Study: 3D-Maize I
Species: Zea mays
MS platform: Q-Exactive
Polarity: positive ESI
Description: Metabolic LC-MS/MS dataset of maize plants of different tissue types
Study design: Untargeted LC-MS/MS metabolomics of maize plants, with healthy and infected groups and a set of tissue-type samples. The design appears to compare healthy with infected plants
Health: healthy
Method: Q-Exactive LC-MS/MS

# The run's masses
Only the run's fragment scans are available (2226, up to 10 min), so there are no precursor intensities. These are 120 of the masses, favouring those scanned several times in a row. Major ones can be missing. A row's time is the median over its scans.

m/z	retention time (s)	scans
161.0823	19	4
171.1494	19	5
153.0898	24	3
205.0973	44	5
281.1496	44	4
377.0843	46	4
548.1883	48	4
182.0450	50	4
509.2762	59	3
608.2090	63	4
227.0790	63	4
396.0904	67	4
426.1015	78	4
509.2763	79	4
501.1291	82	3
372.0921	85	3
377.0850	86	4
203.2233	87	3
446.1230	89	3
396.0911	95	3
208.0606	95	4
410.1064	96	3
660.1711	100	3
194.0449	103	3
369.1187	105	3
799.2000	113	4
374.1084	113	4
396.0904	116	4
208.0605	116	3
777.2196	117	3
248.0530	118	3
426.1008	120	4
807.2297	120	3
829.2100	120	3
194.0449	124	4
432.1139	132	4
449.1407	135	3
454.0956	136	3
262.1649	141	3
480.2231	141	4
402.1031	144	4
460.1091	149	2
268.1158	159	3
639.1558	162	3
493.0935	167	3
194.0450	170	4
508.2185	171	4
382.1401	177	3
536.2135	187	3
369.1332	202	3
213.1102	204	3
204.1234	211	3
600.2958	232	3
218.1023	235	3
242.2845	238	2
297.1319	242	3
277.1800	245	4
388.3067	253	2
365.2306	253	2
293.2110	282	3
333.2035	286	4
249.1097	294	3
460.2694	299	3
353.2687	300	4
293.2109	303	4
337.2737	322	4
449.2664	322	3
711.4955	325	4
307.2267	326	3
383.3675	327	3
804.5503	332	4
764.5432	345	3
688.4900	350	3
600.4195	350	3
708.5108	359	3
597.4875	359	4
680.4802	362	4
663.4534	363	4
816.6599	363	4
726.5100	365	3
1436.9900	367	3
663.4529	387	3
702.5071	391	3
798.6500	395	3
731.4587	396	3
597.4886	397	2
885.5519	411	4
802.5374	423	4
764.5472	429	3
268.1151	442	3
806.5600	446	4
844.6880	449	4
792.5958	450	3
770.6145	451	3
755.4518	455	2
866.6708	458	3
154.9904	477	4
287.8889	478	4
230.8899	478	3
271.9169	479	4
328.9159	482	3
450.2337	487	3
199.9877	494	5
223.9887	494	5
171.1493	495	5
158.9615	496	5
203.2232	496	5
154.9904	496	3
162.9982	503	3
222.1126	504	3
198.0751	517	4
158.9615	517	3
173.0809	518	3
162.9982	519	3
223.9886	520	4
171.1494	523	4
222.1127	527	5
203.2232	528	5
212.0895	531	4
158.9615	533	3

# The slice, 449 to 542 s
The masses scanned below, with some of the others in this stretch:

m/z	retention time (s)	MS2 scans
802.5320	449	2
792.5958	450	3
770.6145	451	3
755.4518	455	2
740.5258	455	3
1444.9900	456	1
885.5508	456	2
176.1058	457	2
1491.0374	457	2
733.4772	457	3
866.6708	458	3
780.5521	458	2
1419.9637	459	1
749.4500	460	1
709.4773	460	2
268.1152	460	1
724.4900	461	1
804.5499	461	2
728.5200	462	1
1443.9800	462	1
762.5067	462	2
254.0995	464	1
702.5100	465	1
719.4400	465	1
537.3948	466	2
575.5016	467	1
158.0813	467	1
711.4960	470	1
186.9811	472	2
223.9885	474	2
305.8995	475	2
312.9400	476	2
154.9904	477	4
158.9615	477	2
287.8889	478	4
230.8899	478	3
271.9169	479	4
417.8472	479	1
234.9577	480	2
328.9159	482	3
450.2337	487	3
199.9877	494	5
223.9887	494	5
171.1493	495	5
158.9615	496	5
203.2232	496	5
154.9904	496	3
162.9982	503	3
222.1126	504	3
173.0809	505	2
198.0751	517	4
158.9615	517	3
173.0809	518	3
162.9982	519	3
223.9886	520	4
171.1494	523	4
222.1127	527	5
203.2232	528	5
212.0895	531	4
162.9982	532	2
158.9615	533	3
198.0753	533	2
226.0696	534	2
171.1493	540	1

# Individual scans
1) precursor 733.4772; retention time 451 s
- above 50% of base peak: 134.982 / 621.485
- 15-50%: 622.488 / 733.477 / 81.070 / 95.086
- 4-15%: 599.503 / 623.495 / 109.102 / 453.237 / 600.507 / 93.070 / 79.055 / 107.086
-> [M+Na]+ of C40H71O8P; a weak lead is CCCCCC=CCC=CCCCCCCCC(=O)OCC(COP(=O)(O)OC)OC(=O)CCCCCCCC=CCC=CCCCCC or something close to it.
Peak formulas, by exact mass: 79.055: C6H7+; 81.070: C6H9+; 93.070: C7H9+; 95.086: C7H11+; 107.086: C8H11+; 109.102: C8H13+; 134.982: CH5NaO4P+; 453.237: C22H39NaO6P+; 733.477: C40H71NaO8P+ precursor

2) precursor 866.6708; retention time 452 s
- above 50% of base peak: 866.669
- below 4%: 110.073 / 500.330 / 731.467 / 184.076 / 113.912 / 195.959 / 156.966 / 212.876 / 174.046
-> Ion formula probably C48H93NNaO10+. This scan alone may not settle the call.

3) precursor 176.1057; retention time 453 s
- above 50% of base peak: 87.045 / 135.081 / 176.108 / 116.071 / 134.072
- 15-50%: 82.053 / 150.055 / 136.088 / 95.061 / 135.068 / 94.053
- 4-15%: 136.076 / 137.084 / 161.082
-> Ion formula probably C11H14NO+.

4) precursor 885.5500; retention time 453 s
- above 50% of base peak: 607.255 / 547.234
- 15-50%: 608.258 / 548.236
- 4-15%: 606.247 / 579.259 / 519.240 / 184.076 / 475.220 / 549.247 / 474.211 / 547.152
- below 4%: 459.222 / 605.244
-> C55H73N4O6+; most likely C55H72N4O6 as [M+H]+. No structure assigned. Class: Tetrapyrroles and derivatives.
Peak formulas, by exact mass: 184.076: C12H10NO+; 475.220: C35H27N2+; 519.240: C32H31N4O3+; 547.234: C33H31N4O4+; 606.247: C35H34N4O6+•; 607.255: C35H35N4O6+

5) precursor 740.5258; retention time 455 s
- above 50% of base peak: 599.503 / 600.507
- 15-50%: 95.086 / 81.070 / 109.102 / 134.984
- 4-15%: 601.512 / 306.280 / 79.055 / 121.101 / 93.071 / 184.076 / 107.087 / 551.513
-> The ion is C41H75NO8P+. Class: Glycerophospholipids.
Peak formulas, by exact mass: 79.055: C6H7+; 81.070: C6H9+; 95.086: C7H11+; 109.102: C8H13+; 121.101: C9H13+; 184.076: C12H10NO+; 306.280: C20H36NO+

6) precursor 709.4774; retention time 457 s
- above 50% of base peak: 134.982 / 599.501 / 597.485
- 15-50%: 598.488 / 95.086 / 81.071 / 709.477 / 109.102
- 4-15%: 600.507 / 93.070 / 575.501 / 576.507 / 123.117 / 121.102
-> C38H71NaO8P+; most likely C38H71O8P as [M+Na]+. No structure assigned. Class: Glycerophospholipids.
Peak formulas, by exact mass: 81.071: C6H9+; 93.070: C7H9+; 95.086: C7H11+; 109.102: C8H13+; 121.102: C9H13+; 123.117: C9H15+; 134.982: CH5NaO4P+; 575.501: C35H68NaO4+ loss of C3H3O4P; 599.501: C37H68NaO4+ loss of CH3O4P; 709.477: C38H71NaO8P+ precursor

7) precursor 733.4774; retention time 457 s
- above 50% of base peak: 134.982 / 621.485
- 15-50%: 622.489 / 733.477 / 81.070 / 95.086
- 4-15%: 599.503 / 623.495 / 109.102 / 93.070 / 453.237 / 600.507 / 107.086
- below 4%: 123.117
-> [M+Na]+ of C40H71O8P; a weak lead is CCCCCC=CCC=CCCCCCCCC(=O)OCC(COP(=O)(O)OC)OC(=O)CCCCCCCC=CCC=CCCCCC or something close to it.
Peak formulas, by exact mass: 81.070: C6H9+; 93.070: C7H9+; 95.086: C7H11+; 107.086: C8H11+; 109.102: C8H13+; 134.982: CH5NaO4P+; 453.237: C22H39NaO6P+; 733.477: C40H71NaO8P+ precursor

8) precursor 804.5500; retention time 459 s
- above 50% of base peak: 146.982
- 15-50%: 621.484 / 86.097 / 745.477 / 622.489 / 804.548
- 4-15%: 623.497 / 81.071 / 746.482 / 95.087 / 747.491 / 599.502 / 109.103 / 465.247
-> Tentatively the lipid PC 36:4 (C44H80NO8P, [M+Na]+).
Peak formulas, by exact mass: 81.071: C6H9+; 86.097: C5H12N+; 146.982: C2H5NaO4P+; 599.502: C37H68NaO4+; 804.548: C44H80NNaO8P+ precursor

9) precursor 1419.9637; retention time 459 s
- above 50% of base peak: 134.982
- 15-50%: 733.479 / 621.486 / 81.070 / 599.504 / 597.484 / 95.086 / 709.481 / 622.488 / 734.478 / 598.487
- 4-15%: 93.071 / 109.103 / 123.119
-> Fragments with one fitting formula: 95.086 C7H11+, 81.070 C6H9+.

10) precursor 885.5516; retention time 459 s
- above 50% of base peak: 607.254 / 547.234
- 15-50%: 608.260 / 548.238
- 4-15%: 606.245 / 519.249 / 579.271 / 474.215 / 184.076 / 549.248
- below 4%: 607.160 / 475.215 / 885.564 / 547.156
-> C55H73N4O6+; most likely C55H72N4O6 as [M+H]+. No structure assigned.

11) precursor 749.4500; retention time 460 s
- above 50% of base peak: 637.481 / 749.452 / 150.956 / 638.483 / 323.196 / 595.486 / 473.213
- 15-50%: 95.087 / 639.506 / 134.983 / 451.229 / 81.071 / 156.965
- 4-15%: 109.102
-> Fragments with one fitting formula: 109.102 C8H13+.

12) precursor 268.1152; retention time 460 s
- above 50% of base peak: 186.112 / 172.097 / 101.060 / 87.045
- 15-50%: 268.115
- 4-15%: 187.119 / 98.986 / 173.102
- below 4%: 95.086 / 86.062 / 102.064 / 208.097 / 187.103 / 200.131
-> C11H19NNaO5+; most likely C11H19NO5 as [M+Na]+. No structure assigned. Another ion of the same compound would help confirm this.
Peak formulas, by exact mass: 87.045: C4H7O2+ loss of C7H12NNaO3; 101.060: C5H9O2+ loss of C6H10NNaO3; 172.097: C8H14NO3+ loss of C3H5NaO2; 186.112: C9H16NO3+ loss of C2H3NaO2; 268.115: C11H19NNaO5+ precursor

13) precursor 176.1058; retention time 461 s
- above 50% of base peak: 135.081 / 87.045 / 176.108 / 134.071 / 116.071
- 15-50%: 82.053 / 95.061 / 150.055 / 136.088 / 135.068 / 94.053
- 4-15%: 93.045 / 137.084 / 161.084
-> Ion formula probably C11H14NO+.

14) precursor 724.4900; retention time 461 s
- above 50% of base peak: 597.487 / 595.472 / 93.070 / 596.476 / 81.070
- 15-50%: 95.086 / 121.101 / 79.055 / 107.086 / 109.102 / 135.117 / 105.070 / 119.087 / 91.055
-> Ion formula probably C40H71NO8P+.
Peak formulas, by exact mass: 79.055: C6H7+; 81.070: C6H9+; 91.055: C7H7+; 93.070: C7H9+; 95.086: C7H11+; 105.070: C8H9+; 107.086: C8H11+; 109.102: C8H13+; 121.101: C9H13+; 135.117: C10H15+

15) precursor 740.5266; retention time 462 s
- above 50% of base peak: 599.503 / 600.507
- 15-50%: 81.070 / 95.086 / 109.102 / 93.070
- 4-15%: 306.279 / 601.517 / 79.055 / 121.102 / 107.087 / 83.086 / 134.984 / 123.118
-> The ion is C41H75NO8P+. Class: Glycerophospholipids.
Peak formulas, by exact mass: 79.055: C6H7+; 81.070: C6H9+; 83.086: C6H11+; 93.070: C7H9+; 95.086: C7H11+; 109.102: C8H13+; 121.102: C9H13+; 134.984: C3H4O4P+

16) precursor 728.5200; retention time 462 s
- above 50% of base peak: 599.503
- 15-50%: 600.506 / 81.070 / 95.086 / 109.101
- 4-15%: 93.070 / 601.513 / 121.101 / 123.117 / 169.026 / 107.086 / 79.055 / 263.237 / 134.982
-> Likely CCCCCC=CCC=CCCCCCCCC(=O)OCC(COP(=O)(O)OC)OC(=O)CCCCCCCC=CCC=CCCCCC or a close isomer (C40H71O8P, [M+NH4]+).
Peak formulas, by exact mass: 79.055: C6H7+; 81.070: C6H9+; 93.070: C7H9+; 95.086: C7H11+; 107.086: C8H11+; 109.101: C8H13+; 121.101: C9H13+; 123.117: C9H15+; 169.026: C4H10O5P+; 263.237: C18H31O+; 599.503: C39H67O4+

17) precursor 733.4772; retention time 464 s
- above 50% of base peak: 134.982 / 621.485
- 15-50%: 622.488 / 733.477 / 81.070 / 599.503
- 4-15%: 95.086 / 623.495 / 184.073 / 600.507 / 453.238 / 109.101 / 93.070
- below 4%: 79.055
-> [M+Na]+ of C40H71O8P; a weak lead is CCCCCC=CCC=CCCCCCCCC(=O)OCC(COP(=O)(O)OC)OC(=O)CCCCCCCC=CCC=CCCCCC or something close to it. This scan alone may not settle the call.
Peak formulas, by exact mass: 81.070: C6H9+; 93.070: C7H9+; 95.086: C7H11+; 109.101: C8H13+; 134.982: CH5NaO4P+; 453.238: C22H39NaO6P+; 733.477: C40H71NaO8P+ precursor

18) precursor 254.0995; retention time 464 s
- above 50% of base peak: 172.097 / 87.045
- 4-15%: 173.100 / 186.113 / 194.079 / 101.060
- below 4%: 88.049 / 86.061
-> [M+Na]+ of C10H17NO5; best candidate, uncertain: 2-[acetyl(2-acetyloxyethyl)amino]ethyl acetate, CC(=O)OCCN(CCOC(C)=O)C(C)=O. Class: Carboxylic acids and derivatives.
Peak formulas, by exact mass: 87.045: C4H7O2+ loss of C6H10NNaO3; 101.060: C5H9O2+ loss of C5H8NNaO3; 172.097: C8H14NO3+ loss of C2H3NaO2; 186.113: C9H16NO3+ loss of CHNaO2; 194.079: C8H13NNaO3+ loss of C2H4O2
Ranked candidates for C10H17NO5 [M+Na]+: 2-[acetyl(2-acetyloxyethyl)amino]ethyl acetate, CC(=O)OCCN(CCOC(C)=O)C(C)=O, p=65%; other, p=35%

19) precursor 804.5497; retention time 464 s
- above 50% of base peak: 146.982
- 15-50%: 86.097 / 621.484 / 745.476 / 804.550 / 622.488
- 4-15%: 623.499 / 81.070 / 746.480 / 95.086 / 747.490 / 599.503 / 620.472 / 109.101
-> Tentatively the lipid PC 36:4 (C44H80NO8P, [M+Na]+).
Peak formulas, by exact mass: 81.070: C6H9+; 86.097: C5H12N+; 95.086: C7H11+; 109.101: C8H13+; 146.982: C2H5NaO4P+; 804.550: C44H80NNaO8P+ precursor

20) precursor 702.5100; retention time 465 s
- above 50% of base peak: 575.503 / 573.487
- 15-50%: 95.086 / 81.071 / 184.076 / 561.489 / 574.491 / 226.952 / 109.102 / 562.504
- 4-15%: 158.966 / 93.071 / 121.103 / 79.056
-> Ion formula probably C38H73NO8P+.
Peak formulas, by exact mass: 81.071: C6H9+; 95.086: C7H11+; 109.102: C8H13+; 184.076: C12H10NO+; 561.489: C36H65O4+ loss of C2H8NO4P; 573.487: C37H65O4+

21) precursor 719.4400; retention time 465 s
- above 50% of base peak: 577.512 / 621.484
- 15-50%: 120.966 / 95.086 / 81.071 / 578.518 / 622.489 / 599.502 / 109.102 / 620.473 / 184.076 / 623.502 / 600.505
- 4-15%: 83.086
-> Fragments with one fitting formula: 109.102 C8H13+, 95.086 C7H11+, 83.086 C6H11+, 81.071 C6H9+.

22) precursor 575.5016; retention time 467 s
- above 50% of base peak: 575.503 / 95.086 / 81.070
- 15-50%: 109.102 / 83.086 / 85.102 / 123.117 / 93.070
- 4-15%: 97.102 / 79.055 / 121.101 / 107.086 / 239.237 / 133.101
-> Ion formula probably C37H67O4+. This spectrum alone may not be enough to confirm it.
Peak formulas, by exact mass: 79.055: C6H7+; 81.070: C6H9+; 83.086: C6H11+; 85.102: C6H13+; 93.070: C7H9+; 95.086: C7H11+; 97.102: C7H13+; 107.086: C8H11+; 109.102: C8H13+; 121.101: C9H13+; 123.117: C9H15+; 133.101: C10H13+; 239.237: C16H31O+; 575.503: C37H67O4+ precursor

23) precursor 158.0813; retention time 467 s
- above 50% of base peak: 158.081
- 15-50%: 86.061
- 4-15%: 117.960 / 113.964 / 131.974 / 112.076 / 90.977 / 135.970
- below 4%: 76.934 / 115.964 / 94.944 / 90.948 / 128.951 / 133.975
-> Ion formula probably C7H12NO3+.

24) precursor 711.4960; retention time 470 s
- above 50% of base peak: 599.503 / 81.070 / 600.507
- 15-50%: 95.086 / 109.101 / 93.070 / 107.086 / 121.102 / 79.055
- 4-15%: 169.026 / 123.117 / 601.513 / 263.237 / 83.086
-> C40H72O8P+; most likely C40H71O8P as [M+H]+. No structure assigned. Class: Glycerophospholipids.
Peak formulas, by exact mass: 79.055: C6H7+; 81.070: C6H9+; 83.086: C6H11+; 93.070: C7H9+; 95.086: C7H11+; 107.086: C8H11+; 109.101: C8H13+; 121.102: C9H13+; 123.117: C9H15+; 169.026: C4H10O5P+; 263.237: C18H31O+; 599.503: C39H67O4+ loss of CH5O4P

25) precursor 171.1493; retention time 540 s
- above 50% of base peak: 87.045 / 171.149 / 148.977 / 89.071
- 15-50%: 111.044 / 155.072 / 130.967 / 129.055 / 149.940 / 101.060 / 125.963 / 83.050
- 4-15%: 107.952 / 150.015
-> Ion formula probably C9H19N2O+. This spectrum alone may not be enough to confirm it. Much of the strong signal is not assigned to this ion.

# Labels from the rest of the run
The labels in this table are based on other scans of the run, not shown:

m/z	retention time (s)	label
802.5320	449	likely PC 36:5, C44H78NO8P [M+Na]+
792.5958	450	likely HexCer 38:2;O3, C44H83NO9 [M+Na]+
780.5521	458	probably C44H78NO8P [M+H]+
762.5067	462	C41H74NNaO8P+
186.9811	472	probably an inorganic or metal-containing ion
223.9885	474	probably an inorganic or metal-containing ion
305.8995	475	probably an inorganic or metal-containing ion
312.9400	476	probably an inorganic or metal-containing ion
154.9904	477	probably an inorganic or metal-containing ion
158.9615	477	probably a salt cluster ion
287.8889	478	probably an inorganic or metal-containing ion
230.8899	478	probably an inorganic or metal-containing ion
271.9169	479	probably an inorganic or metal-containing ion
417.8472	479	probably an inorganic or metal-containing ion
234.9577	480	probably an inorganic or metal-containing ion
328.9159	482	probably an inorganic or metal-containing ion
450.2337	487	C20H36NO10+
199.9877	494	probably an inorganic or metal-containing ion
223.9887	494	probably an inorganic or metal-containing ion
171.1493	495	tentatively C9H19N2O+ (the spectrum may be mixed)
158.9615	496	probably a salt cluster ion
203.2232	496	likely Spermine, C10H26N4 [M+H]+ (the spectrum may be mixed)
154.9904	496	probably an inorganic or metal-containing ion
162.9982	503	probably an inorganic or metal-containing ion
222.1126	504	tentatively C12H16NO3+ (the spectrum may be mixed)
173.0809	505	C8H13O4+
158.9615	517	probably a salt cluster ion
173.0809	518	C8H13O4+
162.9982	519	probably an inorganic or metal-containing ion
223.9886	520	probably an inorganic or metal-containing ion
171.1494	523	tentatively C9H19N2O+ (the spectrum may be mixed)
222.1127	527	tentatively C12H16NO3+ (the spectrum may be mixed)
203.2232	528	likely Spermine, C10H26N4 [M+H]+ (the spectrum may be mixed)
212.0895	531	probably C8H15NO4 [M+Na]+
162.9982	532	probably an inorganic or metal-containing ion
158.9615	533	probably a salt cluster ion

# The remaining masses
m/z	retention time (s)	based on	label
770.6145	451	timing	probably [M+H]+ of the molecule that gives 792.5958 (likely HexCer 38:2;O3)
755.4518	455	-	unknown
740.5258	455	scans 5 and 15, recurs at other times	C41H75NO8P+ (perhaps background, or a peak's tail)
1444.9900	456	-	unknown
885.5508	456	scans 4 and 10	probably C55H72N4O6 [M+H]+
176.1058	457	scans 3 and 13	tentatively C11H14NO+
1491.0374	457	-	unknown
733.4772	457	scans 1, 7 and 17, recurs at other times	tentatively CCCCCC=CCC=CCCCCCCCC(=O)OCC(COP(=O)(O)OC)OC(=O)CCCCCCCC=CCC=CCCCCC or an isomer, C40H71O8P [M+Na]+ (perhaps background, or a peak's tail)
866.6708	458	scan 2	tentatively C48H93NNaO10+
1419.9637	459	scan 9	unknown
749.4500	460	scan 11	unknown
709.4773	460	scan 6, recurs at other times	probably C38H71O8P [M+Na]+ (perhaps background, or a peak's tail)
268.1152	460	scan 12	probably C11H19NO5 [M+Na]+
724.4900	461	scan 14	tentatively C40H71NO8P+
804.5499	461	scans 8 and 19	tentatively PC 36:4, C44H80NO8P [M+Na]+
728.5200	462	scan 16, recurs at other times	likely CCCCCC=CCC=CCCCCCCCC(=O)OCC(COP(=O)(O)OC)OC(=O)CCCCCCCC=CCC=CCCCCC or an isomer, C40H71O8P [M+NH4]+ (perhaps background, or a peak's tail)
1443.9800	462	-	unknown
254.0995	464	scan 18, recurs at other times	tentatively 2-[acetyl(2-acetyloxyethyl)amino]ethyl acetate, C10H17NO5 [M+Na]+, usually a lab contaminant (perhaps background, or a peak's tail)
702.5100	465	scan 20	tentatively C38H73NO8P+
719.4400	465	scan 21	unknown
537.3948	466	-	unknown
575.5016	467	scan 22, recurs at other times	tentatively C37H67O4+ (perhaps background, or a peak's tail)
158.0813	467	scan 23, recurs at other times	tentatively C7H12NO3+ (perhaps background, or a peak's tail)
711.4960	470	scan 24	probably C40H71O8P [M+H]+
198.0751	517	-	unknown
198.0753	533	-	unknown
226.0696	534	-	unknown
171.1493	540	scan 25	tentatively C9H19N2O+ (the spectrum may be mixed)

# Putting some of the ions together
- At 450 s, 2 masses probably come from one molecule, likely HexCer 38:2;O3 (C44H83NO9): 792.5958 [M+Na]+ and 770.6145 [M+H]+.